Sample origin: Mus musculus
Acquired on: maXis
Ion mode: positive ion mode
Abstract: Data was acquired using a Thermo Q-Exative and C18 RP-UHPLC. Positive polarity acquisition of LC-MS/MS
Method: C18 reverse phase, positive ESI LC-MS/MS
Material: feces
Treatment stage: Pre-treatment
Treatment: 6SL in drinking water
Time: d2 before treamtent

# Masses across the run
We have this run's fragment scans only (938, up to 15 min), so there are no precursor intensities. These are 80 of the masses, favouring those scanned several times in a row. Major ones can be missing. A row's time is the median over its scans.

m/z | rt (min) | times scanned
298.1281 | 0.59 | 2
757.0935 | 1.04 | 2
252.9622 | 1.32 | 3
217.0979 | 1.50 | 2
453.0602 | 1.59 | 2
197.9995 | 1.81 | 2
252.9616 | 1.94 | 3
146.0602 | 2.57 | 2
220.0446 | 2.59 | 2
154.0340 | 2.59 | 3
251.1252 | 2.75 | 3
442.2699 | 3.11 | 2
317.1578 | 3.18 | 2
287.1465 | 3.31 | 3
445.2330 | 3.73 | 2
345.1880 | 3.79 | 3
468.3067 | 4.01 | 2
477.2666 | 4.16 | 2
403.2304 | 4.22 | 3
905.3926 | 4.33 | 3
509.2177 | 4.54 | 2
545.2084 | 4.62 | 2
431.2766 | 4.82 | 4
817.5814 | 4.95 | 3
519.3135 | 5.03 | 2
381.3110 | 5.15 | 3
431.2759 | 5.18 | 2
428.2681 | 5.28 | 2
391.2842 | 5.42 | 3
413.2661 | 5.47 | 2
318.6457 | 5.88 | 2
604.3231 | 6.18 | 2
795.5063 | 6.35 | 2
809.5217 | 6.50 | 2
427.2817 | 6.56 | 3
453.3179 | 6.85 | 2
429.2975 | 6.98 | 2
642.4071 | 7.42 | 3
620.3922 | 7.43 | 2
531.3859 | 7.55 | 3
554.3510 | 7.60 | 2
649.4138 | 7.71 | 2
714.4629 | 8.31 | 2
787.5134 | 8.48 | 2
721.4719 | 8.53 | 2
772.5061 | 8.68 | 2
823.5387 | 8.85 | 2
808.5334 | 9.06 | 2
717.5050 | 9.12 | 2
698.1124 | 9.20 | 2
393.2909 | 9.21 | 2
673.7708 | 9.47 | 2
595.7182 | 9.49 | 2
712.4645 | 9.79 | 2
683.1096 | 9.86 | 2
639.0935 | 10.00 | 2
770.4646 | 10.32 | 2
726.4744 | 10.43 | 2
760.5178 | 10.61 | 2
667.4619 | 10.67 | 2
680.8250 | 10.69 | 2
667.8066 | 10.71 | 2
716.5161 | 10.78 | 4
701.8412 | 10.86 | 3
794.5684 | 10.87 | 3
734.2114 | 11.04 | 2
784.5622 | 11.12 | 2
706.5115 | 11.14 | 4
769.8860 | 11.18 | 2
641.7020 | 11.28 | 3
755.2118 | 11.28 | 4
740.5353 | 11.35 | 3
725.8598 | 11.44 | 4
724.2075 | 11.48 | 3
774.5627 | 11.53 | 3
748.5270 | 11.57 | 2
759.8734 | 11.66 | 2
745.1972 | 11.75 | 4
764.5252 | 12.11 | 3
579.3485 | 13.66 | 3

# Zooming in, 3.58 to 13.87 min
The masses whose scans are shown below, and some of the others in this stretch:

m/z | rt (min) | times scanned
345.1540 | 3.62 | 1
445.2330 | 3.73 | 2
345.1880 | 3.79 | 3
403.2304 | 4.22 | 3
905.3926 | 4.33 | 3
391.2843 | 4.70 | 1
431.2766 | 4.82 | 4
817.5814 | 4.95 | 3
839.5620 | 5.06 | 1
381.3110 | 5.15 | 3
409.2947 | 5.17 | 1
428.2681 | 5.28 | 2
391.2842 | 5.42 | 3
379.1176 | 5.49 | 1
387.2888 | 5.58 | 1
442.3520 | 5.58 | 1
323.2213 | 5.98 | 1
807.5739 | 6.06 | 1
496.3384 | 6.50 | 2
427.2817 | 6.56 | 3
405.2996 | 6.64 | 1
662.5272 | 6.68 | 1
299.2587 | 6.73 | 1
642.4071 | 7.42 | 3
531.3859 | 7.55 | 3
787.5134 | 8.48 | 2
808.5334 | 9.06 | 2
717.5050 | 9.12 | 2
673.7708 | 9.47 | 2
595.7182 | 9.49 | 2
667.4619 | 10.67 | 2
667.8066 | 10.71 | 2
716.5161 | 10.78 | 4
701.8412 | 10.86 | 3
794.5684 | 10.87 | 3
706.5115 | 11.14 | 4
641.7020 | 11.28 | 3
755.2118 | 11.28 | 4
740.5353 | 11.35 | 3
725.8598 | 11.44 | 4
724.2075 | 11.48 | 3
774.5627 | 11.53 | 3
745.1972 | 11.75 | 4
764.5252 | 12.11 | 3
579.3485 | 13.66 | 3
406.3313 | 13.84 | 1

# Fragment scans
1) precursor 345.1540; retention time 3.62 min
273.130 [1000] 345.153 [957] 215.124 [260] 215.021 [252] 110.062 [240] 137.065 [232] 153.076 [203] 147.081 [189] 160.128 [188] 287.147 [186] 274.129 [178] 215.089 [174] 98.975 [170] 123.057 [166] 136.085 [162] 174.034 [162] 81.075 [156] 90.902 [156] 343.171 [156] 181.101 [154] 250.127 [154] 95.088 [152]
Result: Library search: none. No confident formula.

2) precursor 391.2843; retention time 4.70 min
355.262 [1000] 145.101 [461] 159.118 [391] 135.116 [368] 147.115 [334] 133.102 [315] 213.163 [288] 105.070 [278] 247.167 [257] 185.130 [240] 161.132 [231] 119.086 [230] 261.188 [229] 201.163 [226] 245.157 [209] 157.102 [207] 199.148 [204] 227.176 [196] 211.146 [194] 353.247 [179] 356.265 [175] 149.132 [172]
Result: The ion is C24H39O4+. Class: Steroids and steroid derivatives.
Peak assignments:
105.070: C8H9+
119.086: C9H11+
133.102: C10H13+
135.116: C10H15+
145.101: C11H13+
147.115: C11H15+
149.132: C11H17+
157.102: C12H13+
159.118: C12H15+
161.132: C12H17+
199.148: C15H19+
201.163: C15H21+
213.163: C16H21+
355.262: C24H35O2+

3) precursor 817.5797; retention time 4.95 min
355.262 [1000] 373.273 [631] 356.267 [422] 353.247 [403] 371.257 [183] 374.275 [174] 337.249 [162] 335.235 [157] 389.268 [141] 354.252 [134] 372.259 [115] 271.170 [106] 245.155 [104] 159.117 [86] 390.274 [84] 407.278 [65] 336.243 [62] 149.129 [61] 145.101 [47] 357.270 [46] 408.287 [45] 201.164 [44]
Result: The ion is C48H81O10+.
Peak assignments:
145.101: C11H13+
159.117: C12H15+
201.164: C15H21+
245.155: C16H21O2+
271.170: C18H23O2+
335.235: C24H31O+
353.247: C24H33O2+
355.262: C24H35O2+
371.257: C24H35O3+
373.273: C24H37O3+
389.268: C24H37O4+
407.278: C24H39O5+

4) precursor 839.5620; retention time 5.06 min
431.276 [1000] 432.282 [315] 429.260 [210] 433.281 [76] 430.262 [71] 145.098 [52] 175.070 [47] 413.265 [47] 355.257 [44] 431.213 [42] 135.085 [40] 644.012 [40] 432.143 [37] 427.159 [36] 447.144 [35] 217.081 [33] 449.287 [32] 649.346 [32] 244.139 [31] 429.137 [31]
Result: The ion is C48H80NaO10+. Class: Steroids and steroid derivatives.
Peak assignments:
413.265: C24H38NaO4+

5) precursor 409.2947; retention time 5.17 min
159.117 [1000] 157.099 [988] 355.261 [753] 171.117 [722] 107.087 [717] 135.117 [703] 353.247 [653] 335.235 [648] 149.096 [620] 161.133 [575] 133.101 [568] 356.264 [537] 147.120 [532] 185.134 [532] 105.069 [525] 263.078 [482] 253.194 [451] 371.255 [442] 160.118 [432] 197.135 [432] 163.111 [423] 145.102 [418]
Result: The ion is C24H41O5+. Class: Steroids and steroid derivatives.
Peak assignments:
105.069: C8H9+
107.087: C8H11+
133.101: C10H13+
135.117: C10H15+
145.102: C11H13+
149.096: C10H13O+
159.117: C12H15+
161.133: C12H17+
163.111: C11H15O+
171.117: C13H15+
185.134: C14H17+
355.261: C24H35O2+

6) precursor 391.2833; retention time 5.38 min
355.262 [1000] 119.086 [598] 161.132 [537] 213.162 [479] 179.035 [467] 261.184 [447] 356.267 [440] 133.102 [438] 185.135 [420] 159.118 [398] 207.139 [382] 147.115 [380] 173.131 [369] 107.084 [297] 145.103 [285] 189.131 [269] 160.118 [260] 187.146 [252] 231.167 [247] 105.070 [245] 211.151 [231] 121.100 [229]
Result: The ion is C24H39O4+. Class: Steroids and steroid derivatives.
Peak assignments:
105.070: C8H9+
107.084: C8H11+
119.086: C9H11+
121.100: C9H13+
133.102: C10H13+
159.118: C12H15+
161.132: C12H17+
179.035: C9H7O4+
207.139: C13H19O2+
261.184: C17H25O2+
355.262: C24H35O2+

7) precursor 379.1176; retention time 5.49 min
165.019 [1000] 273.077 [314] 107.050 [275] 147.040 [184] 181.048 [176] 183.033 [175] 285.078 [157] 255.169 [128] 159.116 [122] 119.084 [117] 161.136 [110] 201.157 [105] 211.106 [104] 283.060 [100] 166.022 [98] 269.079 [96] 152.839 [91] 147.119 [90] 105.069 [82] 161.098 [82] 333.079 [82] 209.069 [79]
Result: Ion C22H19O6+, likely [M+H]+ of C22H18O6; structure open.
Chance of each structure for C22H18O6 [M+H]+:
0.10 Phelligrin A, O=C1CC(c2ccc(O)cc2)Oc2cc(O)c(Cc3ccccc3O)c(O)c21
0.07 O=C1CC(c2ccc(O)cc2)Oc2c(Cc3ccc(O)cc3)c(O)cc(O)c21
0.03 O=C1CC(c2ccccc2)Oc2cc(O)c(Cc3cccc(O)c3O)c(O)c21
0.03 O=C1CC(c2ccc(O)cc2)Oc2c(Cc3ccccc3O)c(O)cc(O)c21 (in silico)
0.77 something else
Peak assignments:
105.069: C8H9+
107.050: C7H7O+
165.019: C8H5O4+
181.048: C9H9O4+
269.079: C16H13O4+
273.077: C15H13O5+
283.060: C16H11O5+

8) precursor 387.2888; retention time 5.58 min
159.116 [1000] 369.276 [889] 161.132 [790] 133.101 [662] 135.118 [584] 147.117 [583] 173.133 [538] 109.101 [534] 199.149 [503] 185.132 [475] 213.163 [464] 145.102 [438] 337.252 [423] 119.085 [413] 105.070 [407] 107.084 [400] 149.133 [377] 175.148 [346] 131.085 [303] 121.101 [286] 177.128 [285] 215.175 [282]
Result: The ion is C25H39O3+.
Peak assignments:
105.070: C8H9+
107.084: C8H11+
109.101: C8H13+
119.085: C9H11+
121.101: C9H13+
131.085: C10H11+
133.101: C10H13+
135.118: C10H15+
145.102: C11H13+
147.117: C11H15+
149.133: C11H17+
159.116: C12H15+
161.132: C12H17+
173.133: C13H17+
175.148: C13H19+
177.128: C12H17O+
185.132: C14H17+
199.149: C15H19+
213.163: C16H21+
337.252: C24H33O+
369.276: C25H37O2+

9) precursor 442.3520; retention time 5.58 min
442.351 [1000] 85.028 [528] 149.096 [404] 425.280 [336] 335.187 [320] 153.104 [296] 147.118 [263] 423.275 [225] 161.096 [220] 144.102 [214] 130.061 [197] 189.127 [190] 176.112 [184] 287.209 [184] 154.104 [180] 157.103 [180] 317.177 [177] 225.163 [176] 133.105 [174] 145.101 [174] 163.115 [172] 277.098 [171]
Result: Fragments are those of a acylcarnitine. Mass fits CAR 18:1;O, C25H47NO5, as [M+H]+.
Peak assignments:
85.028: C4H5O2+
144.102: C7H14NO2+
145.101: C11H13+
149.096: C10H13O+
161.096: C11H13O+
189.127: C13H17O+
225.163: C17H21+
442.351: C25H48NO5+ precursor

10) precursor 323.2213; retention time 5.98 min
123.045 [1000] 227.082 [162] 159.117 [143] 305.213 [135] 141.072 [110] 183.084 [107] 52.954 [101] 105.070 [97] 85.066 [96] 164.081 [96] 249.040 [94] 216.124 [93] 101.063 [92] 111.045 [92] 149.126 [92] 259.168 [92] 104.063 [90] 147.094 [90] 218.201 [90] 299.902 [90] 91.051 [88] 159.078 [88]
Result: The ion is C19H31O4+.
Peak assignments:
85.066: C5H9O+
105.070: C8H9+
111.045: C6H7O2+
123.045: C7H7O2+
159.117: C12H15+
259.168: C17H23O2+
305.213: C19H29O3+

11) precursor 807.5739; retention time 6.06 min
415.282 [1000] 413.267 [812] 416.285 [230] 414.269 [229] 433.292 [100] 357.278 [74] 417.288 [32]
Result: The ion is C48H80NaO8+. Class: Steroids and steroid derivatives.

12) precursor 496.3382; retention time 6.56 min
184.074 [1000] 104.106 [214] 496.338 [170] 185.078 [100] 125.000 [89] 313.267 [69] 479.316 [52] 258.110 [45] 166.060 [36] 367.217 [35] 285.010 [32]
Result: Fragments are those of a lysophosphatidylcholine. Mass fits LPC 16:0, C24H50NO7P, as [M+H]+. The spectrum gives chain length, not branching or attachment site.
Peak assignments:
104.106: C5H14NO+
125.000: C2H6O4P+
184.074: C5H15NO4P+
258.110: C8H21NO6P+
479.316: C24H48O7P+
496.338: C24H51NO7P+ precursor

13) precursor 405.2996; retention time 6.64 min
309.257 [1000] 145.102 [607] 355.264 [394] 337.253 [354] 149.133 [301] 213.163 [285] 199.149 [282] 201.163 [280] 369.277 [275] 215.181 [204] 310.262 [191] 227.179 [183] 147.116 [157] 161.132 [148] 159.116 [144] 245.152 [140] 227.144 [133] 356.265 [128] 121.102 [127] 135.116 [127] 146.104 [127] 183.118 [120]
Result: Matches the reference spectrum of methyl (3alpha)-3-hydroxy-12-oxocholan-24-oate. Formula C25H40O4, ion [M+H]+, structure COC(=O)CCC(C)C1CCC2C3CCC4CC(O)CCC4(C)C3CC(=O)C12C.
Peak assignments:
121.102: C9H13+
135.116: C10H15+
145.102: C11H13+
147.116: C11H15+
149.133: C11H17+
159.116: C12H15+
161.132: C12H17+
199.149: C15H19+
201.163: C15H21+
213.163: C16H21+
215.181: C16H23+
227.179: C17H23+
245.152: C16H21O2+
309.257: C23H33+
337.253: C24H33O+
355.264: C24H35O2+
369.277: C25H37O2+

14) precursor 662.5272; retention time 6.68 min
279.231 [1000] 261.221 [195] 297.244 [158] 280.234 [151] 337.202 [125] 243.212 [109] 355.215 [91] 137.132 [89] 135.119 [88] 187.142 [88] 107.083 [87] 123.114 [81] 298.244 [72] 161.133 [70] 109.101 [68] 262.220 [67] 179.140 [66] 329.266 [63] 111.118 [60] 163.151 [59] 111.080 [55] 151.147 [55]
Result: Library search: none. No confident formula. Low-mass fragments fit 161.133 C12H17+, 137.132 C10H17+, 111.118 C8H15+, 109.101 C8H13+.

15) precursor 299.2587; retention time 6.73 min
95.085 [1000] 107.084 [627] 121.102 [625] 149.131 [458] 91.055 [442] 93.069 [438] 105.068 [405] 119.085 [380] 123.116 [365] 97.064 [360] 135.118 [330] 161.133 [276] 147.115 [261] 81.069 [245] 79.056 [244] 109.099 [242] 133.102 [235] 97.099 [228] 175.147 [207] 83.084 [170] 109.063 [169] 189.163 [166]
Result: The ion is C18H35O3+.
Peak assignments:
81.069: C6H9+
91.055: C7H7+
93.069: C7H9+
95.085: C7H11+
97.064: C6H9O+
109.063: C7H9O+
119.085: C9H11+
121.102: C9H13+
123.116: C9H15+
133.102: C10H13+
149.131: C11H17+
161.133: C12H17+

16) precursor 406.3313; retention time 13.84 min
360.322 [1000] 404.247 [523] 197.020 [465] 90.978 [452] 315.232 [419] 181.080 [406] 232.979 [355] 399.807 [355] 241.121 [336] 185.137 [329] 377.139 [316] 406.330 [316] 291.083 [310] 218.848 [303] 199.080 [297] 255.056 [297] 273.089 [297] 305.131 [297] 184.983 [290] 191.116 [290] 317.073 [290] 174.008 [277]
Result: Ion formula probably C25H44NO3+. Much of the strong signal is not assigned to this ion.

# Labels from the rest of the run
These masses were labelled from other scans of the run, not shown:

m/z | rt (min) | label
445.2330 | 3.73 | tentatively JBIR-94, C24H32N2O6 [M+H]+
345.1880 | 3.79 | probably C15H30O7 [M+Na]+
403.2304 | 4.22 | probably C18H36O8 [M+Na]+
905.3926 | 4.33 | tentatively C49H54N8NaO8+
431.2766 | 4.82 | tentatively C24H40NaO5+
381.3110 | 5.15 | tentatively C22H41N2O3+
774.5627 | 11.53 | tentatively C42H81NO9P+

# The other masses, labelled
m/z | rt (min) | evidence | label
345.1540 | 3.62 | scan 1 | unlabelled
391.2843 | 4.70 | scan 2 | C24H39O4+
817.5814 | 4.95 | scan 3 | C48H81O10+
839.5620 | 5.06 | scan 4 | C48H80NaO10+
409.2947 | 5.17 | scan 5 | C24H41O5+
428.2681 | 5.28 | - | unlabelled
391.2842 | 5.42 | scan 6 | C24H39O4+
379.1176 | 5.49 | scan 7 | probably C22H18O6 [M+H]+
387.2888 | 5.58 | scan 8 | C25H39O3+
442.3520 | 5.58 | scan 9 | CAR 18:1;O, C25H47NO5 [M+H]+
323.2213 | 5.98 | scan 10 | C19H31O4+
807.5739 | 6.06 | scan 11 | C48H80NaO8+
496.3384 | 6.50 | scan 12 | LPC 16:0, C24H50NO7P [M+H]+
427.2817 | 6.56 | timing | probably [M+Na]+ of the molecule that gives 405.2996 (C25H40O4)
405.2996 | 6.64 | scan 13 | putatively methyl (3alpha)-3-hydroxy-12-oxocholan-24-oate, C25H40O4 [M+H]+
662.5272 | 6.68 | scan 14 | unlabelled
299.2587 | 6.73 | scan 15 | C18H35O3+
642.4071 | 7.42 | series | probably a PEG-type polymer or detergent, one of a series with steps of C2H4O
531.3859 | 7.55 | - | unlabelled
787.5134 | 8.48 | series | probably a PEG-type polymer or detergent, one of a series with steps of C2H4O
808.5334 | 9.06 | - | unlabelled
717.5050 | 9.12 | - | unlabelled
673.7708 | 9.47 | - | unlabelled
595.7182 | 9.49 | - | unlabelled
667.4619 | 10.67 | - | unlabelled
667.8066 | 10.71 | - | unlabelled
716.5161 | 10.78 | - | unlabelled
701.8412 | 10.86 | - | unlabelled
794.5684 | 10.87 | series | probably a PEG-type polymer or detergent, one of a series with steps of C2H4O
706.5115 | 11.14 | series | probably a PEG-type polymer or detergent, one of a series with steps of C2H4O
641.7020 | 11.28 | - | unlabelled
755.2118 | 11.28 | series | probably a PEG-type polymer or detergent, one of a series with steps of C2H4O
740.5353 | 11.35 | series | probably a PEG-type polymer or detergent, one of a series with steps of C2H4O
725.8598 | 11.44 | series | probably a PEG-type polymer or detergent, one of a series with steps of C2H4O
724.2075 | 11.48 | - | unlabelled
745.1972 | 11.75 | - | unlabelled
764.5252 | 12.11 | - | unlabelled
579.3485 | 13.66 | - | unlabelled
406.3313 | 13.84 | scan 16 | tentatively C25H44NO3+ (the spectrum may be mixed)

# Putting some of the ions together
- At 6.64 min, 2 masses probably come from one molecule, putatively methyl (3alpha)-3-hydroxy-12-oxocholan-24-oate (C25H40O4): 405.2996 [M+H]+ and 427.2817 [M+Na]+.